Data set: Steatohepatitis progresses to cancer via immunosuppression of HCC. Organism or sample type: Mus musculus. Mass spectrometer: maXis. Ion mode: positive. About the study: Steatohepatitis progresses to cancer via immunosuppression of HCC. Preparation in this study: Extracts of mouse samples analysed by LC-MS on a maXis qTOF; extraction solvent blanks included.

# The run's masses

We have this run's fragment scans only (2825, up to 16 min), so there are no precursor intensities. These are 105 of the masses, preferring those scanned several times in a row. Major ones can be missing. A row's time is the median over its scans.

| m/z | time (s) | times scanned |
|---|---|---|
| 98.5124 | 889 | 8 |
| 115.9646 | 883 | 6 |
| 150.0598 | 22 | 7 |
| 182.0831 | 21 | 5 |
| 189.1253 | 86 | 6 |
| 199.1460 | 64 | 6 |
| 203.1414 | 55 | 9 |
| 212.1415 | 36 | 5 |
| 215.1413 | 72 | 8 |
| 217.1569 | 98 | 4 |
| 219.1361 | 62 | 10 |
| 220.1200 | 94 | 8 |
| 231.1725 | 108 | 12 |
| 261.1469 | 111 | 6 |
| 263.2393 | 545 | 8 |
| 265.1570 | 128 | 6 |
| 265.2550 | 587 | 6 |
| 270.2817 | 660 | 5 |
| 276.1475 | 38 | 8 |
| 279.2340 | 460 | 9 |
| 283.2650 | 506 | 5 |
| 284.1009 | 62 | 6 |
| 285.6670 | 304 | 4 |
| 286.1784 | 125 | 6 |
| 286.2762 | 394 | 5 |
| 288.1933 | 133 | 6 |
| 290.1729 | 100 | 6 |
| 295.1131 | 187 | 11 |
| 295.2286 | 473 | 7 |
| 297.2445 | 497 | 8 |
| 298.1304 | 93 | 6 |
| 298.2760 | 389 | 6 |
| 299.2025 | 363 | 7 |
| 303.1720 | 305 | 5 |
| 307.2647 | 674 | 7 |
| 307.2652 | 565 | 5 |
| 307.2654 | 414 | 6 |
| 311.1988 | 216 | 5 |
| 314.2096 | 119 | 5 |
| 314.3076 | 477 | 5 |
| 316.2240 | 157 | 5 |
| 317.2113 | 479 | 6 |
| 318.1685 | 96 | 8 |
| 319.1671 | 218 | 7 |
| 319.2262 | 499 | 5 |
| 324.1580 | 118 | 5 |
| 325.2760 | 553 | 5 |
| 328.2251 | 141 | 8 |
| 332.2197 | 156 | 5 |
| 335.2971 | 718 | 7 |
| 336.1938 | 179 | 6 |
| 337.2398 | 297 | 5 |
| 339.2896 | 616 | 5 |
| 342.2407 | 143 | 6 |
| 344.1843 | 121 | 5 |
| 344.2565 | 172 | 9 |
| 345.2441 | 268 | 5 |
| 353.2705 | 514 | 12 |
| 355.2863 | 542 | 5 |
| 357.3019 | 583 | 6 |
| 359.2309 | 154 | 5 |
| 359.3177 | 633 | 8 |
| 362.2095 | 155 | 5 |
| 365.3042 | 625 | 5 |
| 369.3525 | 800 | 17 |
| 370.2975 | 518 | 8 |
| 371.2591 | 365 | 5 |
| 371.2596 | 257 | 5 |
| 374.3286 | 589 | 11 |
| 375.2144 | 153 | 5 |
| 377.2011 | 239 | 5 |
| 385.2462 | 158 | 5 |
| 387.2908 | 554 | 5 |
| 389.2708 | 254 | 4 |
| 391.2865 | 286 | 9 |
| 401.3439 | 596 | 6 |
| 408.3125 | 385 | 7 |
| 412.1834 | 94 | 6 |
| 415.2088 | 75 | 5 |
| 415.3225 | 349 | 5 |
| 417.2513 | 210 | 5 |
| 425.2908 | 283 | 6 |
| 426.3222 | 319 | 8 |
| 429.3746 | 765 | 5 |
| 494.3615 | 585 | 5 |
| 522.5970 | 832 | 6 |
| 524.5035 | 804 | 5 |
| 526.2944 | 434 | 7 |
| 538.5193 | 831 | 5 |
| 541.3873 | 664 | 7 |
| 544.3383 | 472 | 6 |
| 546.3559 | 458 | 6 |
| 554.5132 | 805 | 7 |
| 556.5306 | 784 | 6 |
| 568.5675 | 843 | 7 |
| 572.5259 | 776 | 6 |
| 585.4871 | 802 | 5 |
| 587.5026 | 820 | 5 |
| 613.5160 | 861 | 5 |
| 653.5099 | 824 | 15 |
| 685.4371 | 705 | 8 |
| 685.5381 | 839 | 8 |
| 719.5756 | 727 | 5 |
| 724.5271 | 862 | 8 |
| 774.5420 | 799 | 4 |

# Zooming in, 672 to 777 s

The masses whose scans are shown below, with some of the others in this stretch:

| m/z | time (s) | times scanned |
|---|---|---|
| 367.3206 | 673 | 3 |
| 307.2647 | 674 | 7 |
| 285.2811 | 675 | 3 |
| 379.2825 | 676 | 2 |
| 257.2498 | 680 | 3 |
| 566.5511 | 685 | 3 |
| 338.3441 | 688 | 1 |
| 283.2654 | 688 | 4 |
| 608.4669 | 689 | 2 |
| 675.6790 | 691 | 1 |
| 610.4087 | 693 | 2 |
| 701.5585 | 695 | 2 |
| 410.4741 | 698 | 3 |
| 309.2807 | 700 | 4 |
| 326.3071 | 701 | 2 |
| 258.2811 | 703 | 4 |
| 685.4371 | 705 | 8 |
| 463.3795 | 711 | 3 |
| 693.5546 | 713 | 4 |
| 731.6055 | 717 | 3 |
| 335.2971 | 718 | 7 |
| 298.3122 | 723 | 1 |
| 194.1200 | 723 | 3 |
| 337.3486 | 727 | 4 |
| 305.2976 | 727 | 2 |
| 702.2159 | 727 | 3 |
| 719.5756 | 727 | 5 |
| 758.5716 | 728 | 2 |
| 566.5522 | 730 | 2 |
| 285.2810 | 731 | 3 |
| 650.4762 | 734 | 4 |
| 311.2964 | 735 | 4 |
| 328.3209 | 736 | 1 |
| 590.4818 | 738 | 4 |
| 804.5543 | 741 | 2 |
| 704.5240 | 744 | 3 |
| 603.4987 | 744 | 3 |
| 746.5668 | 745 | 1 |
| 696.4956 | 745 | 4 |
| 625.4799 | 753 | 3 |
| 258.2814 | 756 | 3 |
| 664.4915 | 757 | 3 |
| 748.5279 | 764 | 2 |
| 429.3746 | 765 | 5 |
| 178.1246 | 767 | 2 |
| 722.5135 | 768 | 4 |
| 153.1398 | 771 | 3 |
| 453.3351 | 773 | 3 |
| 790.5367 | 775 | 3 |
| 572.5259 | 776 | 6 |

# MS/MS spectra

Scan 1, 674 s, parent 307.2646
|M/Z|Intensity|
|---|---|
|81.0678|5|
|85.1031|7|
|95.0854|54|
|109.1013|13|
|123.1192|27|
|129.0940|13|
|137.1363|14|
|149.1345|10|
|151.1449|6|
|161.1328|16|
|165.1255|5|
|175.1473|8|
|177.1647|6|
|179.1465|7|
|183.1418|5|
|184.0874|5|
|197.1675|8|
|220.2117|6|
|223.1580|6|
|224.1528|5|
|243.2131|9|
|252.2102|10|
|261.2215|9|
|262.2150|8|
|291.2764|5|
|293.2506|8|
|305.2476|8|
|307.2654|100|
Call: The ion is C20H35O2+. (p = 1.00).
Peaks: 85.1031 = C6H13+; 95.0854 = C7H11+; 109.1013 = C8H13+ (loss of C12H22O2); 123.1192 = C9H15+ (loss of C11H20O2); 149.1345 = C11H17+ (loss of C9H18O2); 161.1328 = C12H17+ (loss of C8H18O2); 175.1473 = C13H19+ (loss of C7H16O2); 177.1647 = C13H21+ (loss of C7H14O2); 243.2131 = C18H27+; 261.2215 = C18H29O+ (loss of C2H6O); 293.2506 = C19H33O2+ (loss of CH2); 307.2654 = precursor

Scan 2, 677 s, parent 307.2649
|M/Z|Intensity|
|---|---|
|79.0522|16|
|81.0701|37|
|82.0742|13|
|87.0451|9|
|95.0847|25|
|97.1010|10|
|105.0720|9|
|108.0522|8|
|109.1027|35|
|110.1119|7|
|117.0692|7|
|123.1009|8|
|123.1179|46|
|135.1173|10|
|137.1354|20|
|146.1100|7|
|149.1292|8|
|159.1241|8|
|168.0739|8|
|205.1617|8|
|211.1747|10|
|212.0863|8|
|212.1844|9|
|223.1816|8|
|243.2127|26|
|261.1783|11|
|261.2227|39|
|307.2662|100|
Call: The ion is C20H35O2+. (p = 0.99). Likely class: Fatty Acyls.
Peaks: 81.0701 = C6H9+; 87.0451 = C4H7O2+; 95.0847 = C7H11+; 97.1010 = C7H13+; 105.0720 = C8H9+; 109.1027 = C8H13+ (loss of C12H22O2); 117.0692 = C9H9+; 123.1179 = C9H15+ (loss of C11H20O2); 135.1173 = C10H15+ (loss of C10H20O2); 205.1617 = C14H21O+ (loss of C6H14O); 243.2127 = C18H27+; 261.2227 = C18H29O+ (loss of C2H6O); 307.2662 = precursor

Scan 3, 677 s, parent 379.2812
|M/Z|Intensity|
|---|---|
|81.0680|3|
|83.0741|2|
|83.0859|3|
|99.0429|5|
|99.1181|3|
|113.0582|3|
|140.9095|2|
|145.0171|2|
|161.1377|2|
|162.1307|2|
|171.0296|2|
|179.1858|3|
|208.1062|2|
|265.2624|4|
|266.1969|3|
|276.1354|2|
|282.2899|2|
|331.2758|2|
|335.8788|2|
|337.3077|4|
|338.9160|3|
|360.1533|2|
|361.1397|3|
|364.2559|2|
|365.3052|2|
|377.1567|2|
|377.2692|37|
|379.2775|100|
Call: Low-mass fragments fit 99.1181 C7H15+, 83.0859 C6H11+.

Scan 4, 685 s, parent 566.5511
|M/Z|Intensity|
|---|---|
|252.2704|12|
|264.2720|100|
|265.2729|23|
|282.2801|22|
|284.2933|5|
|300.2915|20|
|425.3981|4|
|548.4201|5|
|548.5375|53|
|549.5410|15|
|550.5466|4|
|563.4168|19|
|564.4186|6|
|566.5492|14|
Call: Level 3: Cer 18:1;O2/18:0 | C36H71NO3 | [M+H]+.
Peaks: 252.2704 = C17H34N+; 264.2720 = C18H34N+; 282.2801 = C18H36NO+; 284.2933 = C18H38NO+; 300.2915 = C18H38NO2+; 425.3981 = C27H53O3+ (loss of C9H19N); 548.5375 = C36H70NO2+ (loss of H2O); 566.5492 = precursor

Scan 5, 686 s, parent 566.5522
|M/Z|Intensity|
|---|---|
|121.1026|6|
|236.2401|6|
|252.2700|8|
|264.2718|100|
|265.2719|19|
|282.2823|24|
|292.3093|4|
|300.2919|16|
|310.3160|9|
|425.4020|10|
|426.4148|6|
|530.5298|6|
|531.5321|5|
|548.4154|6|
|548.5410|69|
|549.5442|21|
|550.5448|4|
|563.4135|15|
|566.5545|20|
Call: Cer 18:1;O2/18:0, C36H71NO3, [M+H]+; ceramide by its class-specific fragments.
Peaks: 121.1026 = C9H13+; 236.2401 = C16H30N+; 252.2700 = C17H34N+; 264.2718 = C18H34N+; 282.2823 = C18H36NO+; 300.2919 = C18H38NO2+; 425.4020 = C27H53O3+ (loss of C9H19N); 530.5298 = C36H68NO+ (loss of 2 H2O); 548.5410 = C36H70NO2+ (loss of H2O); 566.5545 = precursor

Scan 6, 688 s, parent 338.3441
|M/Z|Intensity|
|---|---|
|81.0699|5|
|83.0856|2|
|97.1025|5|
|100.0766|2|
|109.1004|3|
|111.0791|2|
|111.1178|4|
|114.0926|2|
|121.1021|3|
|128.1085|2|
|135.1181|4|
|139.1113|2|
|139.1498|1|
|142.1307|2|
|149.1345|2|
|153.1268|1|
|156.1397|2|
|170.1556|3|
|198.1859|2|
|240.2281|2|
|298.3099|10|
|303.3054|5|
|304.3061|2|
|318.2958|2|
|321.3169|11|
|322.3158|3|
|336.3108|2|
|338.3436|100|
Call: [M+H]+ of C22H43NO. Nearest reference: FA 22:1 amide; the fit is partial. (fatty acid amide).
Peaks: 81.0699 = C6H9+; 83.0856 = C6H11+; 97.1025 = C7H13+; 100.0766 = C5H10NO+; 109.1004 = C8H13+; 111.1178 = C8H15+; 114.0926 = C6H12NO+; 121.1021 = C9H13+; 128.1085 = C7H14NO+; 135.1181 = C10H15+; 139.1113 = C9H15O+ (loss of C13H29N); 139.1498 = C10H19+ (loss of C12H25NO); 149.1345 = C11H17+; 153.1268 = C10H17O+ (loss of C12H27N); 156.1397 = C9H18NO+ (loss of C13H26); 170.1556 = C10H20NO+ (loss of C12H24); 198.1859 = C12H24NO+ (loss of C10H20); 303.3054 = C22H39+ (loss of H2O + NH3); 321.3169 = C22H41O+ (loss of NH3); 322.3158 = C21H40NO+ (loss of CH4); 338.3436 = precursor

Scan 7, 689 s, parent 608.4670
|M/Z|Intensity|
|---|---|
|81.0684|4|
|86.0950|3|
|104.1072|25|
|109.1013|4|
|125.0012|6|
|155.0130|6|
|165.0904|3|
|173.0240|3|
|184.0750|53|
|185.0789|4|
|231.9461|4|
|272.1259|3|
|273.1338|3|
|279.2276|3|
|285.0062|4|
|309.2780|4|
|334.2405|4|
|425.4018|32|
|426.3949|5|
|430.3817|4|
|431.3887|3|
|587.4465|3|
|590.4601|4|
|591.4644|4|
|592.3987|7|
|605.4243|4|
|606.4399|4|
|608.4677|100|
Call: Lipid: LPC 24:0 (C32H66NO7P, [M+H]+).
Peaks: 81.0684 = C6H9+; 86.0950 = C5H12N+; 104.1072 = C5H14NO+; 109.1013 = C8H13+; 125.0012 = C2H6O4P+; 165.0904 = C10H13O2+; 272.1259 = C9H23NO6P+; 309.2780 = C20H37O2+; 334.2405 = C20H32NO3+; 425.4018 = C27H53O3+ (loss of C5H14NO4P); 426.3949 = C26H52NO3+ (loss of C6H15O4P); 431.3887 = C29H51O2+; 590.4601 = C32H65NO6P+ (loss of H2O); 608.4677 = precursor

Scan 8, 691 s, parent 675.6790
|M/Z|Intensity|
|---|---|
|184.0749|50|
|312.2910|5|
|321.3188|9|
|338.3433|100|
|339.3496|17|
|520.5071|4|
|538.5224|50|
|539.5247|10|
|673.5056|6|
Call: Appears at about the same time as scan 6, and together they fit one molecule, C22H43NO, as [M+H]+ there and [2M+H]+ here. Without that clue: Possibly a dimer of the ion at 338.3433. Tentative formulas, best first: C44H87N2O2+, score 0.60. Top candidate: [M+H]+ of C44H86N2O2. Assuming C44H87N2O2+: assigned ions: 520.5071 C34H66NO2+, 338.3433 C22H44NO+, 321.3188 C22H41O+, 312.2910 C19H38NO2+.

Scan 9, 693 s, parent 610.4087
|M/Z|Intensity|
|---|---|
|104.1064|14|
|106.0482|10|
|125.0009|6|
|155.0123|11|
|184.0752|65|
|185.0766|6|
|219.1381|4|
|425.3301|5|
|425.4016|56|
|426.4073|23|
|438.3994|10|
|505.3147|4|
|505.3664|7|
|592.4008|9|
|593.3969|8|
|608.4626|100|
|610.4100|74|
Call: The ion is C30H61NO9P+. (p = 0.97). Likely class: Glycerophospholipids.
Peaks: 104.1064 = C5H14NO+; 125.0009 = C2H6O4P+; 219.1381 = C14H19O2+; 425.3301 = C25H45O5+; 425.4016 = C27H53O3+ (loss of C3H8NO6P); 438.3994 = C27H52NO3+ (loss of C3H9O6P); 505.3664 = C27H54O6P+ (loss of C3H7NO3); 592.4008 = C30H59NO8P+ (loss of H2O); 610.4100 = precursor

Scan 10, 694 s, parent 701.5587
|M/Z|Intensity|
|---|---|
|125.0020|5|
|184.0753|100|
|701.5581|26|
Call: Lipid: SM 34:2;O2 (C39H77N2O6P, [M+H]+).
Peaks: 125.0020 = C2H6O4P+; 701.5581 = precursor

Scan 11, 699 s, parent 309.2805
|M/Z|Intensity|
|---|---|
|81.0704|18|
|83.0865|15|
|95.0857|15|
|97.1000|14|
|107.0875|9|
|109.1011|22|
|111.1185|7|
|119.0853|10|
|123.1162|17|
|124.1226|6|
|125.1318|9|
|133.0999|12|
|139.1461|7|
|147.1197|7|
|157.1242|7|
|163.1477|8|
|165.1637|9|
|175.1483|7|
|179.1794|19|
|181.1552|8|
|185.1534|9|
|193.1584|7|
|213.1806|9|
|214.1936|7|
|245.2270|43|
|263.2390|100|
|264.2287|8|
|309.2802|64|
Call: [M+H]+ of C20H36O2. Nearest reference: FA 18:2 ethyl ester; the fit is partial. (fatty acid ester).
Peaks: 81.0704 = C6H9+; 83.0865 = C6H11+; 95.0857 = C7H11+; 97.1000 = C7H13+; 107.0875 = C8H11+; 109.1011 = C8H13+; 111.1185 = C8H15+ (loss of C12H22O2); 119.0853 = C9H11+; 123.1162 = C9H15+ (loss of C11H22O2); 125.1318 = C9H17+ (loss of C11H20O2); 163.1477 = C12H19+ (loss of C8H18O2); 165.1637 = C12H21+ (loss of C8H16O2); 179.1794 = C13H23+ (loss of C7H14O2); 185.1534 = C11H21O2+ (loss of C9H16); 193.1584 = C13H21O+ (loss of C7H16O); 245.2270 = C18H29+; 263.2390 = C18H31O+ (loss of C2H6O); 309.2802 = precursor

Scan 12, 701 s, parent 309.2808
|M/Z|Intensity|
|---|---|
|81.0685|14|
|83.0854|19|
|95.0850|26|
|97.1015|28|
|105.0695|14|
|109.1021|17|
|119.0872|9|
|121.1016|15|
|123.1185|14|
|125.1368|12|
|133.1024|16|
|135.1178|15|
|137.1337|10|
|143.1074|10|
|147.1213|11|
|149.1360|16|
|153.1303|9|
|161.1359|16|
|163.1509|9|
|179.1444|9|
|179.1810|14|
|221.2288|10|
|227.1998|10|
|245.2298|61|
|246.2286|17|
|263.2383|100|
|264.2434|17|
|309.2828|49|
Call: C20H37O2+; most likely C20H36O2 as [M+H]+. No structure assigned. (p = 0.96). Likely class: Fatty Acyls.
Peaks: 81.0685 = C6H9+; 83.0854 = C6H11+; 95.0850 = C7H11+; 97.1015 = C7H13+; 105.0695 = C8H9+; 109.1021 = C8H13+; 119.0872 = C9H11+; 121.1016 = C9H13+ (loss of C11H24O2); 123.1185 = C9H15+ (loss of C11H22O2); 133.1024 = C10H13+; 135.1178 = C10H15+ (loss of C10H22O2); 137.1337 = C10H17+ (loss of C10H20O2); 143.1074 = C8H15O2+ (loss of C12H22); 163.1509 = C12H19+ (loss of C8H18O2); 179.1444 = C12H19O+ (loss of C8H18O); 179.1810 = C13H23+ (loss of C7H14O2); 221.2288 = C16H29+ (loss of C4H8O2); 227.1998 = C14H27O2+ (loss of C6H10); 245.2298 = C18H29+; 263.2383 = C18H31O+ (loss of C2H6O); 309.2828 = precursor

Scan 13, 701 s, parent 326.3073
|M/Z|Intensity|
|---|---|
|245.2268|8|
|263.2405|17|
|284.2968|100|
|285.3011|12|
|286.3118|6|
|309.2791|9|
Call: Elutes with scan 11, and the two masses fit one molecule, C20H36O2, as [M+H]+ there and [M+NH4]+ here. That would make the ion C20H40NO2+.
Peaks: 245.2268 = C18H29+; 263.2405 = C18H31O+; 284.2968 = C18H38NO+ (loss of C2H2O); 309.2791 = C20H37O2+ (loss of NH3)

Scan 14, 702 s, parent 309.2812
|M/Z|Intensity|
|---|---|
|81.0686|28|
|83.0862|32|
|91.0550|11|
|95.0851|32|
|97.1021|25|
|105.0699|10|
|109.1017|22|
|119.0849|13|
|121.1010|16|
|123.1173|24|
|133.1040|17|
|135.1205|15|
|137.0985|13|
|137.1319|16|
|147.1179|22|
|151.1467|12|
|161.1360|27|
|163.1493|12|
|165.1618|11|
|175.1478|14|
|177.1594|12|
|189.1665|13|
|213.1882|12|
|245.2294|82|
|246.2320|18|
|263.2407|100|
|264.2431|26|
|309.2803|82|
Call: C20H37O2+; most likely C20H36O2 as [M+H]+. No structure assigned. (p = 0.96). Likely class: Fatty Acyls.
Peaks: 81.0686 = C6H9+; 83.0862 = C6H11+; 91.0550 = C7H7+; 95.0851 = C7H11+; 97.1021 = C7H13+; 105.0699 = C8H9+; 109.1017 = C8H13+; 119.0849 = C9H11+; 121.1010 = C9H13+ (loss of C11H24O2); 123.1173 = C9H15+ (loss of C11H22O2); 137.0985 = C9H13O+ (loss of C11H24O); 137.1319 = C10H17+ (loss of C10H20O2); 147.1179 = C11H15+; 163.1493 = C12H19+ (loss of C8H18O2); 213.1882 = C13H25O2+ (loss of C7H12); 245.2294 = C18H29+; 263.2407 = C18H31O+ (loss of C2H6O); 309.2803 = precursor

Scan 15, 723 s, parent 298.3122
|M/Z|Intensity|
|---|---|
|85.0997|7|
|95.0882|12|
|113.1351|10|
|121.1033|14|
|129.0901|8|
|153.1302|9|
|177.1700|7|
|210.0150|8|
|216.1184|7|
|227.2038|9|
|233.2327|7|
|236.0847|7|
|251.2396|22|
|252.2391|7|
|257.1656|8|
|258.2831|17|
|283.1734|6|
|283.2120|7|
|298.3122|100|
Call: Tentative composition C19H40NO+. A better scan would help confirm this.

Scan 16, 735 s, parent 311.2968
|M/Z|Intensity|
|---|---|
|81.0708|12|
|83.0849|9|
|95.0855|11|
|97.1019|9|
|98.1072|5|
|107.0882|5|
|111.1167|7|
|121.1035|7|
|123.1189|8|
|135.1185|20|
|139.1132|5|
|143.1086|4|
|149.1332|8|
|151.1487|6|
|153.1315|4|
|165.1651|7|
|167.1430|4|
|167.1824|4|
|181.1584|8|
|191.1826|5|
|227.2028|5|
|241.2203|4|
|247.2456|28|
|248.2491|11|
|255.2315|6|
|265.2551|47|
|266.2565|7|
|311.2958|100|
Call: C20H38O2, [M+H]+: FA 18:1 ethyl ester or an isomer (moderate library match). Compound class: fatty acid ester.
Peaks: 81.0708 = C6H9+; 83.0849 = C6H11+; 95.0855 = C7H11+; 97.1019 = C7H13+; 111.1167 = C8H15+; 121.1035 = C9H13+; 123.1189 = C9H15+ (loss of C11H24O2); 135.1185 = C10H15+; 139.1132 = C9H15O+ (loss of C11H24O); 143.1086 = C8H15O2+ (loss of C12H24); 149.1332 = C11H17+; 151.1487 = C11H19+ (loss of C9H20O2); 165.1651 = C12H21+ (loss of C8H18O2); 167.1430 = C11H19O+ (loss of C9H20O); 181.1584 = C12H21O+ (loss of C8H18O); 247.2456 = C18H31+; 265.2551 = C18H33O+ (loss of C2H6O); 311.2958 = precursor

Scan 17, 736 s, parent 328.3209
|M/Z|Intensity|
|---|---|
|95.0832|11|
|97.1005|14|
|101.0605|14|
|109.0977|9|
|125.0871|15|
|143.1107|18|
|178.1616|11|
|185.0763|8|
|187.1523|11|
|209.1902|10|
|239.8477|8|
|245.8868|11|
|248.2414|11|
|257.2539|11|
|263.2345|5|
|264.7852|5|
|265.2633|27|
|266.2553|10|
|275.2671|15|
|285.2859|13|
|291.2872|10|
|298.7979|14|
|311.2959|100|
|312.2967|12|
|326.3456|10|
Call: Appears at about the same time as scan 16, and the two masses fit one molecule, C20H38O2, as [M+H]+ there and [M+NH4]+ here. The ion is then C20H42NO2+.

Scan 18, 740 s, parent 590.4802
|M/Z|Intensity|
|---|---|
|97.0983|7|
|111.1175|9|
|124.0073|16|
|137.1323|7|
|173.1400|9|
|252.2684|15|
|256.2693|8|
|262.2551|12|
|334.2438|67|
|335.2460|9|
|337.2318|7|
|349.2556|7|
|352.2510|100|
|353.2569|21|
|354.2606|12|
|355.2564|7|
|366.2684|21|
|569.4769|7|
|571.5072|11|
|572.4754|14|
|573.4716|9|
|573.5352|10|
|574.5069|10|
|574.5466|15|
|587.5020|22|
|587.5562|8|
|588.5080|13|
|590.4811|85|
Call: C33H68NO5S+; most likely C33H67NO5S as [M+H]+. No structure assigned. A better scan would help confirm this. (p = 0.72).
Structure candidates for C33H67NO5S [M+H]+, most likely first: 2-(hexadecanoylamino)-3-hydroxyheptadecane-1-sulfonic acid, CCCCCCCCCCCCCCCC(=O)NC(CS(=O)(=O)O)C(O)CCCCCCCCCCCCCC (28%); 3-hydroxy-2-(pentadecanoylamino)octadecane-1-sulfonic acid, CCCCCCCCCCCCCCCC(O)C(CS(=O)(=O)O)NC(=O)CCCCCCCCCCCCCC (5%); something else (67%)
Peaks: 111.1175 = C8H15+; 124.0073 = C2H6NO3S+; 137.1323 = C10H17+; 252.2684 = C17H34N+; 262.2551 = C18H32N+; 334.2438 = C17H36NO3S+; 352.2510 = C17H38NO4S+; 366.2684 = C18H40NO4S+; 572.4754 = C33H66NO4S+ (loss of H2O); 590.4811 = precursor

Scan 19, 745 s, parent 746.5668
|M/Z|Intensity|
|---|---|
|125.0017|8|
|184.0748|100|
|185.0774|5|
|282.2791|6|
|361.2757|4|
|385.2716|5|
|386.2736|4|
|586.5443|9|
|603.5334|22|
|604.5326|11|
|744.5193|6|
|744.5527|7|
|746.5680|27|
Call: C41H81NO8P+; most likely C41H80NO8P as [M+H]+. No structure assigned. (p = 0.83). Likely class: Glycerophospholipids.
Peaks: 125.0017 = C2H6O4P+; 282.2791 = C18H36NO+; 361.2757 = C23H37O3+; 386.2736 = C24H36NO3+; 604.5326 = C38H70NO4+; 746.5680 = precursor

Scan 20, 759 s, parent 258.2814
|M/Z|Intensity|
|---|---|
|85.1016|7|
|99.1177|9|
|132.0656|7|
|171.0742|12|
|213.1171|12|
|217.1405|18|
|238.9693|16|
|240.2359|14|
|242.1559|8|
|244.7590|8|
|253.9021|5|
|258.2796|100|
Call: Low-mass fragments fit 99.1177 C7H15+, 85.1016 C6H13+.

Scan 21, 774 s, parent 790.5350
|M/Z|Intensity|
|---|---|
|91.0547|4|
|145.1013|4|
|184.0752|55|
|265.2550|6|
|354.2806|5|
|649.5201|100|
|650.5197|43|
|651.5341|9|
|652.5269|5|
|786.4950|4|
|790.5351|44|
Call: The ion is C45H77NO8P+.

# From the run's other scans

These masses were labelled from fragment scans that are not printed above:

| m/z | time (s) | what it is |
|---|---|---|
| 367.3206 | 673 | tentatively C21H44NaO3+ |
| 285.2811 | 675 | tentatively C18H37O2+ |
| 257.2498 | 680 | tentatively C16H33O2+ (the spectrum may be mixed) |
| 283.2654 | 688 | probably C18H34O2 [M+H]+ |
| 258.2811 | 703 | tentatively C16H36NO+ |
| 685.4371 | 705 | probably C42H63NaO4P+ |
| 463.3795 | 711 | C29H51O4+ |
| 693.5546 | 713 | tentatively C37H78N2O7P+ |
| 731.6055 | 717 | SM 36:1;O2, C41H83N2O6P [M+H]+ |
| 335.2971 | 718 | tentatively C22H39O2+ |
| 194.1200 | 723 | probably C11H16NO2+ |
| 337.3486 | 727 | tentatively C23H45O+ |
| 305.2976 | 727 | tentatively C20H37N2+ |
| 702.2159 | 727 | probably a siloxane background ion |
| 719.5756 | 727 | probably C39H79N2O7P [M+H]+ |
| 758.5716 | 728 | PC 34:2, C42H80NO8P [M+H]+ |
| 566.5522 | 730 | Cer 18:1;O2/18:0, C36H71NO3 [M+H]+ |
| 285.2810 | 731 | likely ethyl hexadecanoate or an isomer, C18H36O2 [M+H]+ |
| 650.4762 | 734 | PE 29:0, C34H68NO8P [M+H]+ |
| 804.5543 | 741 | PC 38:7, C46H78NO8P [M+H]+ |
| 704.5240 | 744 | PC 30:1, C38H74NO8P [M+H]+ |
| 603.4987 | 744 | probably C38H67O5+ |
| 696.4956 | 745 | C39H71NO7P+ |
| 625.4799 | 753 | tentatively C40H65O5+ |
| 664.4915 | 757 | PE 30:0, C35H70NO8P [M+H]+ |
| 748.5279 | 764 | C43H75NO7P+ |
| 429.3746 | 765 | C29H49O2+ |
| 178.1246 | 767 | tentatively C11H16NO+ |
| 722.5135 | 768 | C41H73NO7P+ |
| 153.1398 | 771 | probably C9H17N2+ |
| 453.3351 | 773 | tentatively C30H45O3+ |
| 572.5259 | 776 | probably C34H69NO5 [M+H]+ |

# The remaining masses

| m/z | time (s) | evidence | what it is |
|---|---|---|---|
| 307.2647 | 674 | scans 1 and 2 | C20H35O2+ |
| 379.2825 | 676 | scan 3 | unlabelled |
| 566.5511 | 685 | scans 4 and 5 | Cer 18:1;O2/18:0, C36H71NO3 [M+H]+ |
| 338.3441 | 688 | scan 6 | tentatively FA 22:1 amide or an isomer, C22H43NO [M+H]+, usually a lab contaminant |
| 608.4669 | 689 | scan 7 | LPC 24:0, C32H66NO7P [M+H]+ |
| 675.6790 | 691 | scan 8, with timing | probably [2M+H]+ of the molecule that gives 338.3441 (tentatively FA 22:1 amide or an isomer), usually a lab contaminant |
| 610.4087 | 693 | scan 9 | C30H61NO9P+ |
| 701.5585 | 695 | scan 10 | SM 34:2;O2, C39H77N2O6P [M+H]+ |
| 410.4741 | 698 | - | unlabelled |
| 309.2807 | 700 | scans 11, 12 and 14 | tentatively FA 18:2 ethyl ester or an isomer, C20H36O2 [M+H]+ |
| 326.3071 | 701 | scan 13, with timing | probably [M+NH4]+ of the molecule that gives 309.2807 (tentatively FA 18:2 ethyl ester or an isomer) |
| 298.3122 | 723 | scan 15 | tentatively C19H40NO+ |
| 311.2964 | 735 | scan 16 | tentatively FA 18:1 ethyl ester or an isomer, C20H38O2 [M+H]+ |
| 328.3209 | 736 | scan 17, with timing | probably [M+NH4]+ of the molecule that gives 311.2964 (tentatively FA 18:1 ethyl ester or an isomer) |
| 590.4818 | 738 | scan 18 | probably C33H67NO5S [M+H]+ |
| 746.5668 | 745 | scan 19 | probably C41H80NO8P [M+H]+ |
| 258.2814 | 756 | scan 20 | unlabelled |
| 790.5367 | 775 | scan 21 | probably C45H77NO8P+ |

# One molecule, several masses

- At 688 s, 2 masses probably come from one molecule, tentatively FA 22:1 amide or an isomer (C22H43NO), usually a lab contaminant: 338.3441 [M+H]+ and 675.6790 [2M+H]+.
- At 700 s, 2 masses probably come from one molecule, tentatively FA 18:2 ethyl ester or an isomer (C20H36O2): 309.2807 [M+H]+ and 326.3071 [M+NH4]+.
- At 735 s, 2 masses probably come from one molecule, tentatively FA 18:1 ethyl ester or an isomer (C20H38O2): 311.2964 [M+H]+ and 328.3209 [M+NH4]+.